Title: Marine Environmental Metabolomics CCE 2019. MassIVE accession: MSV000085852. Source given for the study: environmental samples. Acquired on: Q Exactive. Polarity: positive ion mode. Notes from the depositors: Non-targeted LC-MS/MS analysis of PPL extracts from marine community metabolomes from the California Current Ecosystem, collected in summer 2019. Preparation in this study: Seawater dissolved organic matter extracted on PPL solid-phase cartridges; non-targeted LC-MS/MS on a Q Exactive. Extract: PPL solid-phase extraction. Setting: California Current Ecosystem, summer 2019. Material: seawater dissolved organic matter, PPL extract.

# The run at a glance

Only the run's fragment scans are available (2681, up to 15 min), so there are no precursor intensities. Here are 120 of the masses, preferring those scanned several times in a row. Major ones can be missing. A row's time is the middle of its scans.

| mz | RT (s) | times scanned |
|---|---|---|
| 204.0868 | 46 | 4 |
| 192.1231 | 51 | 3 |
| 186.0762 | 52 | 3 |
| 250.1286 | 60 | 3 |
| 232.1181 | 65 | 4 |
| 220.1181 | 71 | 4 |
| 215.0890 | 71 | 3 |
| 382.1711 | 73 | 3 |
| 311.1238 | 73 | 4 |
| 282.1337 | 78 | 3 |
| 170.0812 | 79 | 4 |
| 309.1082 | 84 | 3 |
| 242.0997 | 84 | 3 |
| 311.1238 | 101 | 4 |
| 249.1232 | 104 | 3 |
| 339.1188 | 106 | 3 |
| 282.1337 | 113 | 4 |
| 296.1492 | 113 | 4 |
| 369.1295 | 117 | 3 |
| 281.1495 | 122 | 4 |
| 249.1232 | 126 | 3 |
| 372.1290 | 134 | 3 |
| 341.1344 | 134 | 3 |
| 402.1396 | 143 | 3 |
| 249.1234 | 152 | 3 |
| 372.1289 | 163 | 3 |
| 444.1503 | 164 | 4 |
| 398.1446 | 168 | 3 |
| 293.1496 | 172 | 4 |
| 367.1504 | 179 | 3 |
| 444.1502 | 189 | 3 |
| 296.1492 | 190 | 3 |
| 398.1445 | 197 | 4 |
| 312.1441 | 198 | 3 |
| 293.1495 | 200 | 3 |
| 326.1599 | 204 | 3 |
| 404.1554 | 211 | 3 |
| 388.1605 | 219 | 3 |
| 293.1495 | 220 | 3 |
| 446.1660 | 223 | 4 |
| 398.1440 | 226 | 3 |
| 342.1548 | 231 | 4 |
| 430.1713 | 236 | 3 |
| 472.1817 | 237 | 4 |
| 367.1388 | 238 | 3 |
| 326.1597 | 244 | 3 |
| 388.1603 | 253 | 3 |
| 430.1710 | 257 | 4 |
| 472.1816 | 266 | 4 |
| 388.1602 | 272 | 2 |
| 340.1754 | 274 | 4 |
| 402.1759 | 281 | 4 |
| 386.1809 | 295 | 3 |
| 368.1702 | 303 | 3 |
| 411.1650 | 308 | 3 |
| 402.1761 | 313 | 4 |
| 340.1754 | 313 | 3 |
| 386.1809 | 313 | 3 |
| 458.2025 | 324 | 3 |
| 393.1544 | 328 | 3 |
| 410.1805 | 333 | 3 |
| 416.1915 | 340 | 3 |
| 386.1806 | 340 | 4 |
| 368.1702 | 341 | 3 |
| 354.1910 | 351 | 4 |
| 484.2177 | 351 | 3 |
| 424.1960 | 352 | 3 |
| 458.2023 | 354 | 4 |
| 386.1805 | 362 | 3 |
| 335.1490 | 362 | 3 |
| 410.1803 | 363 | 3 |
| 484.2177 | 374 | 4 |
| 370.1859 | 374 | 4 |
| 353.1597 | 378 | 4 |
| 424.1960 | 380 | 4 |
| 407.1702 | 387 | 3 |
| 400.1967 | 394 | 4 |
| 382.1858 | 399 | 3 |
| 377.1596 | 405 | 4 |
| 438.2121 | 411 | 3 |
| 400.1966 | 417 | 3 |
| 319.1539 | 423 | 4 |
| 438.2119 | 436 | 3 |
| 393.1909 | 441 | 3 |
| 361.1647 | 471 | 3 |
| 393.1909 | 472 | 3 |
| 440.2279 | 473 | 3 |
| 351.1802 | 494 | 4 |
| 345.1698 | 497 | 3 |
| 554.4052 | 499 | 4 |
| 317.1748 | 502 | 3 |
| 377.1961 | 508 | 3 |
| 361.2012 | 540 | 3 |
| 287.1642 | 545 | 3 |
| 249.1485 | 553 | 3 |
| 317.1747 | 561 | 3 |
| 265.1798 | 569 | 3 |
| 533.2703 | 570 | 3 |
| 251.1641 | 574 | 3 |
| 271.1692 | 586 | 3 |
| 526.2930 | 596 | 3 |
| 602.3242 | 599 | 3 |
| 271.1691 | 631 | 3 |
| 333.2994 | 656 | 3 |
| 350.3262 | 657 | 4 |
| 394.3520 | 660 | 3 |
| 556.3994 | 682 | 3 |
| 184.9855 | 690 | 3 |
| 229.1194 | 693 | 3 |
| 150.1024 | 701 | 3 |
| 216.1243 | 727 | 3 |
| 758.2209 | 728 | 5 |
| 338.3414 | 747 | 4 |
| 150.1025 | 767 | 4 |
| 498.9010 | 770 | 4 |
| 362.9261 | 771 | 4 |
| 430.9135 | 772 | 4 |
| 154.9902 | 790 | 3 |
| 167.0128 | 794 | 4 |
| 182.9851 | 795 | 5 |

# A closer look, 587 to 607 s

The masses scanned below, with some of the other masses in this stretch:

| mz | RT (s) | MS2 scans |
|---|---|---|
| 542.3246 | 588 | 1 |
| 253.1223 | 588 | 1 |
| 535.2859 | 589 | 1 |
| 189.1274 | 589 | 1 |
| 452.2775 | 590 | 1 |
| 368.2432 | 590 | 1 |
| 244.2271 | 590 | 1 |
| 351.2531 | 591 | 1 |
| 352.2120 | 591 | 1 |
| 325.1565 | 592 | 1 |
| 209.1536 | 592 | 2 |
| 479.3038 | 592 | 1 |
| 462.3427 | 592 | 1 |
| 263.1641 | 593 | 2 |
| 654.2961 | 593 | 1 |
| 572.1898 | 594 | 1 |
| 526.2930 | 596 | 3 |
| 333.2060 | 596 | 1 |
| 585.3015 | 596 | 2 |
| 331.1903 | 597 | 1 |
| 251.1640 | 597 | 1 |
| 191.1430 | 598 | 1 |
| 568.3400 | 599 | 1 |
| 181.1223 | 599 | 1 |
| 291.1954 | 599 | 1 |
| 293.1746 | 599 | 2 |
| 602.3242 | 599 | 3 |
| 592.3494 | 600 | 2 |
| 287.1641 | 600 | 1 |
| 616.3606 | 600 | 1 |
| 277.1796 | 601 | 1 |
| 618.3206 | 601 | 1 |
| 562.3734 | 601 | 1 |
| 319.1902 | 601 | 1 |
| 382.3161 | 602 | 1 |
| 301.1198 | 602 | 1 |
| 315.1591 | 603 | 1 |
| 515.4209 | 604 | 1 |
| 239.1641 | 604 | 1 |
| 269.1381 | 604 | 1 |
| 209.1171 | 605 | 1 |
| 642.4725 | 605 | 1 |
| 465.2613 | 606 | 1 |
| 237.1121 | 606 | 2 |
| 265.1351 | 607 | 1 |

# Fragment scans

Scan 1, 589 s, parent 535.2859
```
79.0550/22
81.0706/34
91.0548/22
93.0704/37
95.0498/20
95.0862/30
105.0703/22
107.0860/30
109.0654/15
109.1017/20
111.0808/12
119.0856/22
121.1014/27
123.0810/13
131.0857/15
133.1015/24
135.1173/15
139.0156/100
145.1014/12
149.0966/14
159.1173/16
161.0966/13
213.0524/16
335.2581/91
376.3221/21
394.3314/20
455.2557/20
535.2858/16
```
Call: Ion formula probably C27H44NaO9+. This ion alone may not settle the call.
Annotated peaks: 535.2858 C27H44NaO9+ (precursor); 213.0524 C11H10NaO3+; 161.0966 C11H13O+; 159.1173 C12H15+; 149.0966 C10H13O+; 135.1173 C10H15+; 131.0857 C10H11+; 123.0810 C8H11O+; 121.1014 C9H13+; 119.0856 C9H11+; 111.0808 C7H11O+; 109.1017 C8H13+; 109.0654 C7H9O+; 107.0860 C8H11+; 105.0703 C8H9+; 95.0862 C7H11+; 95.0498 C6H7O+; 93.0704 C7H9+; 91.0548 C7H7+; 81.0706 C6H9+; 79.0550 C6H7+

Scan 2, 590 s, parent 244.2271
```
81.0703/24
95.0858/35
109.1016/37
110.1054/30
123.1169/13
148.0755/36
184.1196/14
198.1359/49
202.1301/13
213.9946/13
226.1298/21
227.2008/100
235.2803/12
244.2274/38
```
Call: Composition C14H30NO2+; not identified further. A better scan would help confirm this.
Annotated peaks: 244.2274 C14H30NO2+ (precursor); 227.2008 C14H27O2+ (loss of NH3); 123.1169 C9H15+; 109.1016 C8H13+; 95.0858 C7H11+; 81.0703 C6H9+

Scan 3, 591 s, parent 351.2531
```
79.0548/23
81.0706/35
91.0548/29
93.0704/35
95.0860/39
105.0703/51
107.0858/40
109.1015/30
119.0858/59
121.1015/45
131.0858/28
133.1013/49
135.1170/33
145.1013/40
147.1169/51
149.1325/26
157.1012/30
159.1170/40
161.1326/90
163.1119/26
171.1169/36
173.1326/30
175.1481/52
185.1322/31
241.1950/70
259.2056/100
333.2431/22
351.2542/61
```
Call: Likely formula C21H34O4 ([M+H]+, ion C21H35O4+).
Annotated peaks: 351.2542 C21H35O4+ (precursor); 333.2431 C21H33O3+ (loss of H2O); 259.2056 C18H27O+ (loss of C3H8O3); 241.1950 C18H25+; 185.1322 C14H17+; 175.1481 C13H19+; 173.1326 C13H17+; 171.1169 C13H15+; 163.1119 C11H15O+; 161.1326 C12H17+; 159.1170 C12H15+; 149.1325 C11H17+; 147.1169 C11H15+; 135.1170 C10H15+; 131.0858 C10H11+; 121.1015 C9H13+; 119.0858 C9H11+; 109.1015 C8H13+; 107.0858 C8H11+; 105.0703 C8H9+; 95.0860 C7H11+; 93.0704 C7H9+; 91.0548 C7H7+; 81.0706 C6H9+; 79.0548 C6H7+

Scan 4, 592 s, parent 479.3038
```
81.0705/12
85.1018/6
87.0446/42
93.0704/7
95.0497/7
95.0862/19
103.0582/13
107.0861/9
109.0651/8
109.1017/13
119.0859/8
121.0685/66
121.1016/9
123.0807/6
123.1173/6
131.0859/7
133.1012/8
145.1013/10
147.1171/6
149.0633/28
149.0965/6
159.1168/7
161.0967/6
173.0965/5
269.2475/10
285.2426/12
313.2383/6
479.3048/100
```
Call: Formula candidates: C24H47O7S+, score 0.80. If right, neutral C24H46O7S, [M+H]+. If C24H47O7S+: peaks explained: 313.2383 C18H33O4+, 285.2426 C17H33O3+, 269.2475 C17H33O2+, 161.0967 C11H13O+, 159.1168 C12H15+, 149.0965 C10H13O+, 149.0633 C6H13O2S+, 147.1171 C11H15+, 131.0859 C10H11+, 123.1173 C9H15+, 123.0807 C8H11O+, 121.1016 C9H13+, 121.0685 C5H13OS+, 119.0859 C9H11+, 109.1017 C8H13+, 109.0651 C7H9O+, 107.0861 C8H11+, 103.0582 C5H11S+, 95.0862 C7H11+, 95.0497 C6H7O+, 93.0704 C7H9+, 87.0446 C4H7O2+, 85.1018 C6H13+, 81.0705 C6H9+.

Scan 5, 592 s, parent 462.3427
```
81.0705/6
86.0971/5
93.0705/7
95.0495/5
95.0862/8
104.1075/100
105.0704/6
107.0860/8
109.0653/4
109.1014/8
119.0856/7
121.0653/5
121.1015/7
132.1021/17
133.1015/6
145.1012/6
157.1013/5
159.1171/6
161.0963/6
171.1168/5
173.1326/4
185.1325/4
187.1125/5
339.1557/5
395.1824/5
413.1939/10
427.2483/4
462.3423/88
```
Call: Tentatively LDGCC 14:0, CCCCCCCCCCCCCC(=O)OCC(O)COC(OCC[N+](C)(C)C)C(=O)[O-] or a related isomer (C24H47NO7, [M+H]+).
Candidates for C24H47NO7 [M+H]+, with the chance of each: LDGCC 14:0, CCCCCCCCCCCCCC(=O)OCC(O)COC(OCC[N+](C)(C)C)C(=O)[O-] (0.42); none of these (0.58)
Annotated peaks: 462.3423 C24H48NO7+ (precursor); 187.1125 C13H15O+; 185.1325 C14H17+; 173.1326 C13H17+; 171.1168 C13H15+; 161.0963 C11H13O+; 159.1171 C12H15+; 132.1021 C6H14NO2+; 121.1015 C9H13+; 121.0653 C8H9O+; 119.0856 C9H11+; 109.1014 C8H13+; 109.0653 C7H9O+; 107.0860 C8H11+; 105.0704 C8H9+; 104.1075 C5H14NO+; 95.0862 C7H11+; 95.0495 C6H7O+; 93.0705 C7H9+; 86.0971 C5H12N+; 81.0705 C6H9+

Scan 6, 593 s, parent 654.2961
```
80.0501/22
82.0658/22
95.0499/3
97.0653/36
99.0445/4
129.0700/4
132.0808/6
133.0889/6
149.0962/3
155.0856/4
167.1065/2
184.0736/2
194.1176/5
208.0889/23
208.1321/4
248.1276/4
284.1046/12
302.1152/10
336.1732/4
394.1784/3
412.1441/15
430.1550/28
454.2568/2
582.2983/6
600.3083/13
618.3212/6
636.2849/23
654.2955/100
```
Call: Neutral losses: HCl to 618.3212. Small ions: 155.0856 C12H11+, 149.0962 C10H13O+, 132.0808 C9H10N+, 129.0700 C10H9+, 99.0445 C5H7O2+, 97.0653 C6H9O+, 95.0499 C6H7O+, 82.0658 C5H8N+, 80.0501 C5H6N+.

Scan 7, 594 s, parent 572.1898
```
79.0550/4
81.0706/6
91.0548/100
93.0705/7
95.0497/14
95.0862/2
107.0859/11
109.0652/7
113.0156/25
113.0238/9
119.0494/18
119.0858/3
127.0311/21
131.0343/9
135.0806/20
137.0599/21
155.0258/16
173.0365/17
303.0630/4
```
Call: Small ions: 135.0806 C9H11O+, 131.0343 C5H7O4+, 113.0238 C5H5O3+, 109.0652 C7H9O+, 107.0859 C8H11+, 95.0497 C6H7O+, 93.0705 C7H9+, 91.0548 C7H7+, 81.0706 C6H9+. Formula candidates: C25H35NO12P+, score 0.20.

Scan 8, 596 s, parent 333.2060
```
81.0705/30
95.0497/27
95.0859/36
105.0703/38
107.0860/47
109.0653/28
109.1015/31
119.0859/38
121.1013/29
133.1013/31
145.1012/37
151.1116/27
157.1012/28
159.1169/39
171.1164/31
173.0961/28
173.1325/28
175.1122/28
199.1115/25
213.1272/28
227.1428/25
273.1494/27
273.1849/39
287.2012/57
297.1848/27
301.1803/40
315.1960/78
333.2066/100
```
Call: Composition C20H29O4+; not identified further.
Annotated peaks: 333.2066 C20H29O4+ (precursor); 315.1960 C20H27O3+ (loss of H2O); 301.1803 C19H25O3+ (loss of CH4O); 297.1848 C20H25O2+ (loss of 2 H2O); 287.2012 C19H27O2+ (loss of CH2O2); 273.1849 C18H25O2+ (loss of C2H4O2); 273.1494 C17H21O3+ (loss of C3H8O); 213.1272 C15H17O+; 199.1115 C14H15O+; 175.1122 C12H15O+; 173.1325 C13H17+; 159.1169 C12H15+; 151.1116 C10H15O+; 121.1013 C9H13+; 119.0859 C9H11+; 109.1015 C8H13+; 109.0653 C7H9O+; 107.0860 C8H11+; 105.0703 C8H9+; 95.0859 C7H11+; 95.0497 C6H7O+; 81.0705 C6H9+

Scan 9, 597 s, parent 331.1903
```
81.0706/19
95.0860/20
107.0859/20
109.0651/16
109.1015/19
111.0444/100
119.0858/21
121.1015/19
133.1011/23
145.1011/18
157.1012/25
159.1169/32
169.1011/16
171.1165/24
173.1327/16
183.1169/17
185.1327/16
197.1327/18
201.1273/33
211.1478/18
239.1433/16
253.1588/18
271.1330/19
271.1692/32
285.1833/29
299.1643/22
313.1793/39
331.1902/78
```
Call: Composition C20H27O4+; not identified further.
Annotated peaks: 331.1902 C20H27O4+ (precursor); 299.1643 C19H23O3+ (loss of CH4O); 271.1692 C18H23O2+ (loss of C2H4O2); 271.1330 C17H19O3+ (loss of C3H8O); 253.1588 C18H21O+ (loss of C2H6O3); 239.1433 C17H19O+ (loss of C3H8O3); 201.1273 C14H17O+; 197.1327 C15H17+; 185.1327 C14H17+; 183.1169 C14H15+; 173.1327 C13H17+; 171.1165 C13H15+; 169.1011 C13H13+; 159.1169 C12H15+; 121.1015 C9H13+; 119.0858 C9H11+; 111.0444 C6H7O2+; 109.1015 C8H13+; 109.0651 C7H9O+; 107.0859 C8H11+; 95.0860 C7H11+; 81.0706 C6H9+

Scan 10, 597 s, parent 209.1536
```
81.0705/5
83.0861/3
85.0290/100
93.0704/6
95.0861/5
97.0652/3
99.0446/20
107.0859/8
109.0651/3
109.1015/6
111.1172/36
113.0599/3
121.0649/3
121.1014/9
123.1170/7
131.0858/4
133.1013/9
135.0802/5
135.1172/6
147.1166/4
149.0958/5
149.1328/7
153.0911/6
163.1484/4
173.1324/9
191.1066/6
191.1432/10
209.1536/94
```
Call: Composition C13H21O2+; not identified further.
Annotated peaks: 209.1536 C13H21O2+ (precursor); 191.1432 C13H19O+ (loss of H2O); 173.1324 C13H17+ (loss of 2 H2O); 163.1484 C12H19+ (loss of CH2O2); 153.0911 C9H13O2+ (loss of C4H8); 149.1328 C11H17+ (loss of C2H4O2); 149.0958 C10H13O+ (loss of C3H8O); 147.1166 C11H15+ (loss of C2H6O2); 135.1172 C10H15+ (loss of C3H6O2); 135.0802 C9H11O+ (loss of C4H10O); 123.1170 C9H15+ (loss of C4H6O2); 121.1014 C9H13+ (loss of C4H8O2); 111.1172 C8H15+ (loss of C5H6O2); 109.1015 C8H13+; 107.0859 C8H11+; 99.0446 C5H7O2+; 95.0861 C7H11+; 93.0704 C7H9+; 85.0290 C4H5O2+; 81.0705 C6H9+

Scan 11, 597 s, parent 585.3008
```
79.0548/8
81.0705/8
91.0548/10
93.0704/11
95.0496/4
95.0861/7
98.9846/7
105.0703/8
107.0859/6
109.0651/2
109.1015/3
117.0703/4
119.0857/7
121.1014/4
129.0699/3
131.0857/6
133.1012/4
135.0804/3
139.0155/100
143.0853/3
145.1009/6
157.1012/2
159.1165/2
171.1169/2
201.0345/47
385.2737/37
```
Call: Small ions: 131.0857 C10H11+, 119.0857 C9H11+, 107.0859 C8H11+, 105.0703 C8H9+, 95.0861 C7H11+, 93.0704 C7H9+, 91.0548 C7H7+, 81.0705 C6H9+, 79.0548 C6H7+.

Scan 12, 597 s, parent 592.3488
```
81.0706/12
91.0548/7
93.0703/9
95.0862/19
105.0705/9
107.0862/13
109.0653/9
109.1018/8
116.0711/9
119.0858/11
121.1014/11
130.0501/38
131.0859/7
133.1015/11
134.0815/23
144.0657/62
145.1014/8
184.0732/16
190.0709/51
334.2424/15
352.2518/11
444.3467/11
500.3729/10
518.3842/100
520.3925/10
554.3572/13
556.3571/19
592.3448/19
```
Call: Ion formula probably C32H50NO9+. A better scan would help confirm this.
Annotated peaks: 592.3448 C32H50NO9+ (precursor); 190.0709 C7H12NO5+; 144.0657 C6H10NO3+; 134.0815 C5H12NO3+; 131.0859 C10H11+; 130.0501 C5H8NO3+; 121.1014 C9H13+; 119.0858 C9H11+; 116.0711 C5H10NO2+; 109.1018 C8H13+; 109.0653 C7H9O+; 107.0862 C8H11+; 105.0705 C8H9+; 95.0862 C7H11+; 93.0703 C7H9+; 91.0548 C7H7+; 81.0706 C6H9+

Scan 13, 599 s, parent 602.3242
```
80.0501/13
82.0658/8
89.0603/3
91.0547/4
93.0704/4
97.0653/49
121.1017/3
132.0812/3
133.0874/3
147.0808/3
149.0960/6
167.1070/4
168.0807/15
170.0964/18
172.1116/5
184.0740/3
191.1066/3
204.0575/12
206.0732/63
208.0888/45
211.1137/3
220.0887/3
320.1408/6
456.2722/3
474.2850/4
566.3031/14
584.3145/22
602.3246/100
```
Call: Neutral losses: H2O to 584.3145. Formula candidates: C33H49NO7P+, score 0.84. If C33H49NO7P+: assigned ions: 584.3145 C33H47NO6P+, 566.3031 C33H45NO5P+, 191.1066 C12H15O2+, 184.0740 C5H15NO4P+, 170.0964 C12H12N+, 168.0807 C12H10N+, 167.1070 C10H15O2+, 149.0960 C10H13O+, 147.0808 C10H11O+, 132.0812 C9H10N+, 121.1017 C9H13+, 97.0653 C6H9O+, 93.0704 C7H9+, 91.0547 C7H7+, 82.0658 C5H8N+, 80.0501 C5H6N+.

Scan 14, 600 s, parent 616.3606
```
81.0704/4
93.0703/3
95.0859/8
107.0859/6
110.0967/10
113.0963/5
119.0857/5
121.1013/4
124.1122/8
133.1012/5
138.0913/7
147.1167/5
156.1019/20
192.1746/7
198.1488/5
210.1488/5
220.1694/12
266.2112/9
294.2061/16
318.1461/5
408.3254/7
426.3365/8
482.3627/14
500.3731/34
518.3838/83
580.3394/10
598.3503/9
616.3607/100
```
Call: Ion formula probably C31H55NO9P+. This ion alone may not settle the call.

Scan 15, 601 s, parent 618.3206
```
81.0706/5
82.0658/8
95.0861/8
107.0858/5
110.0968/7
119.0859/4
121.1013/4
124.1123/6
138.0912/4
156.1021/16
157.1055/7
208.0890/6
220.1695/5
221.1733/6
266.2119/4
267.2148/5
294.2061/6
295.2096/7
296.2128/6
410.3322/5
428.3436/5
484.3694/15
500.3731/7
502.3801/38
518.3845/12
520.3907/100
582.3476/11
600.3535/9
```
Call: Neutral losses: HCl to 582.3476. Small ions: 156.1021 C8H14NO2+, 124.1123 C8H14N+, 110.0968 C7H12N+, 107.0858 C8H11+, 95.0861 C7H11+, 82.0658 C5H8N+.

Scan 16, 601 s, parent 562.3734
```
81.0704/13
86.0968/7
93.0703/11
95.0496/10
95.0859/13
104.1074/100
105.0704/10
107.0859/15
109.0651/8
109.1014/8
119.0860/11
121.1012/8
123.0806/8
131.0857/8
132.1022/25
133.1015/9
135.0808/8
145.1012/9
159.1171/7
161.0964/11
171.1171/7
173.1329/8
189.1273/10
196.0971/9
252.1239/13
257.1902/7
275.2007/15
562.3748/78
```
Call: Ion formula probably C32H52NO7+.
Annotated peaks: 562.3748 C32H52NO7+ (precursor); 275.2007 C18H27O2+; 257.1902 C18H25O+; 252.1239 C13H18NO4+; 196.0971 C10H14NO3+; 189.1273 C13H17O+; 173.1329 C13H17+; 171.1171 C13H15+; 161.0964 C11H13O+; 159.1171 C12H15+; 135.0808 C9H11O+; 132.1022 C6H14NO2+; 131.0857 C10H11+; 123.0806 C8H11O+; 121.1012 C9H13+; 119.0860 C9H11+; 109.1014 C8H13+; 109.0651 C7H9O+; 107.0859 C8H11+; 105.0704 C8H9+; 104.1074 C5H14NO+; 95.0859 C7H11+; 95.0496 C6H7O+; 93.0703 C7H9+; 86.0968 C5H12N+; 81.0704 C6H9+

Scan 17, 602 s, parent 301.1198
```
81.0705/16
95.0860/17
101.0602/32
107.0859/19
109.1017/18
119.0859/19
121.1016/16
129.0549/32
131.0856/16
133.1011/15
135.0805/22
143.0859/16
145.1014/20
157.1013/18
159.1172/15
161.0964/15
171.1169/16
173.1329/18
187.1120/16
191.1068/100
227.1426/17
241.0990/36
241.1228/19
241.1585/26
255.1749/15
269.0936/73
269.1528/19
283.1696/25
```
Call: Composition C16H22KO3+; not identified further. This ion alone may not settle the call.
Annotated peaks: 241.0990 C14H18KO+ (loss of C2H4O2); 191.1068 C12H15O2+; 187.1120 C13H15O+; 173.1329 C13H17+; 171.1169 C13H15+; 161.0964 C11H13O+; 159.1172 C12H15+; 143.0859 C11H11+; 135.0805 C9H11O+; 131.0856 C10H11+; 129.0549 C6H9O3+; 121.1016 C9H13+; 119.0859 C9H11+; 109.1017 C8H13+; 107.0859 C8H11+; 101.0602 C5H9O2+; 95.0860 C7H11+; 81.0705 C6H9+

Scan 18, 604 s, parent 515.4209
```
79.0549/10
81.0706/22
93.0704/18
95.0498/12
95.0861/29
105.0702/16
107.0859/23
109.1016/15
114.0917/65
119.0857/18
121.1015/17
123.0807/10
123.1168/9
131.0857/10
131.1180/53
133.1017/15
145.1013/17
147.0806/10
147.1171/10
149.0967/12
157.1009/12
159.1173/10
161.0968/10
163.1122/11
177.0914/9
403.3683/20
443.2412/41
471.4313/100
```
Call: Likely formula C32H54N2O3 ([M+H]+, ion C32H55N2O3+).
Annotated peaks: 471.4313 C31H55N2O+ (loss of CO2); 403.3683 C26H47N2O+; 177.0914 C11H13O2+; 163.1122 C11H15O+; 161.0968 C11H13O+; 159.1173 C12H15+; 149.0967 C10H13O+; 147.1171 C11H15+; 147.0806 C10H11O+; 131.1180 C6H15N2O+; 131.0857 C10H11+; 123.1168 C9H15+; 123.0807 C8H11O+; 121.1015 C9H13+; 119.0857 C9H11+; 114.0917 C6H12NO+; 109.1016 C8H13+; 107.0859 C8H11+; 105.0702 C8H9+; 95.0861 C7H11+; 95.0498 C6H7O+; 93.0704 C7H9+; 81.0706 C6H9+; 79.0549 C6H7+

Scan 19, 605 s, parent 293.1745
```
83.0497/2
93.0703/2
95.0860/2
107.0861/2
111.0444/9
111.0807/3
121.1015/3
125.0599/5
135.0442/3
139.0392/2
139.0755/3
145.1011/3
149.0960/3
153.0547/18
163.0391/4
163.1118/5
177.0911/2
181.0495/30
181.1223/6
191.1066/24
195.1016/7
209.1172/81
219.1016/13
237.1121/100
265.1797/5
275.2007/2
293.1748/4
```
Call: Likely formula C17H24O4 ([M+H]+, ion C17H25O4+).
Annotated peaks: 293.1748 C17H25O4+ (precursor); 265.1797 C16H25O3+ (loss of CO); 237.1121 C13H17O4+ (loss of C4H8); 219.1016 C13H15O3+ (loss of C4H10O); 209.1172 C12H17O3+ (loss of C5H8O); 195.1016 C11H15O3+ (loss of C6H10O); 191.1066 C12H15O2+; 181.1223 C11H17O2+; 181.0495 C9H9O4+; 163.1118 C11H15O+; 163.0391 C9H7O3+; 153.0547 C8H9O3+; 125.0599 C7H9O2+; 111.0444 C6H7O2+

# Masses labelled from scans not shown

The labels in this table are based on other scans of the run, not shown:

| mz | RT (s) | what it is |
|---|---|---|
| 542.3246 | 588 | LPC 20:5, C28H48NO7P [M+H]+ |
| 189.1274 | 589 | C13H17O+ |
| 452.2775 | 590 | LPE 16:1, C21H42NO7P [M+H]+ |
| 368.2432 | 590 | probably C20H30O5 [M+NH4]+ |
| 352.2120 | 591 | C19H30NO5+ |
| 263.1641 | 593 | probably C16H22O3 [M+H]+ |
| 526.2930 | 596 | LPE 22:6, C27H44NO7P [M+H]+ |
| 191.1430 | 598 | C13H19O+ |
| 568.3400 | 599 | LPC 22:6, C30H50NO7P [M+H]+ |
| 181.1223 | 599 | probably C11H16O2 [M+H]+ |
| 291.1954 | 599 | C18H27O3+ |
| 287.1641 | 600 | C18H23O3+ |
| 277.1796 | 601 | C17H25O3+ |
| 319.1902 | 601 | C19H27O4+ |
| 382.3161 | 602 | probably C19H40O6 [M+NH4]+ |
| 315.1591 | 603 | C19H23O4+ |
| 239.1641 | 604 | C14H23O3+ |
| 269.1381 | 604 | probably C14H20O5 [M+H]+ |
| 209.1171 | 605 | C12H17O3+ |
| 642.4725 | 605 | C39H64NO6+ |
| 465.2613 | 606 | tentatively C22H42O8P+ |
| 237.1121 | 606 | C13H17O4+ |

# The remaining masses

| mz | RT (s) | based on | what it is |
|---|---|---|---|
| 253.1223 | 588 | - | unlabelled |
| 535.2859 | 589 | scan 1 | tentatively C27H44NaO9+ |
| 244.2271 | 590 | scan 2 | probably C14H30NO2+ |
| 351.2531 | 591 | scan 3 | probably C21H34O4 [M+H]+ |
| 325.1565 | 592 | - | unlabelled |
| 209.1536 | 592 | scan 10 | C13H21O2+ |
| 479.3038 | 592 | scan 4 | unlabelled |
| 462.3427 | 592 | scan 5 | tentatively LDGCC 14:0 or an isomer, C24H47NO7 [M+H]+ |
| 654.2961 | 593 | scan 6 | unlabelled |
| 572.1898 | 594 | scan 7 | unlabelled |
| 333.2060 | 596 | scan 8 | C20H29O4+ |
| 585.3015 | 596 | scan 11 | unlabelled |
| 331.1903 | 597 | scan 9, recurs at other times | C20H27O4+ (perhaps background, or a peak's tail) |
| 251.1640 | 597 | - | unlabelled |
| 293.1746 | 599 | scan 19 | probably C17H24O4 [M+H]+ |
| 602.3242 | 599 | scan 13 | unlabelled |
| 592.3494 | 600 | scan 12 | tentatively C32H50NO9+ |
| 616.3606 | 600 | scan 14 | tentatively C31H55NO9P+ |
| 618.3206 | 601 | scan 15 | unlabelled |
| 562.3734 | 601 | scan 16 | tentatively C32H52NO7+ |
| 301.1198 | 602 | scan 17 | probably C16H22KO3+ |
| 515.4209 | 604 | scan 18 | probably C32H54N2O3 [M+H]+ |
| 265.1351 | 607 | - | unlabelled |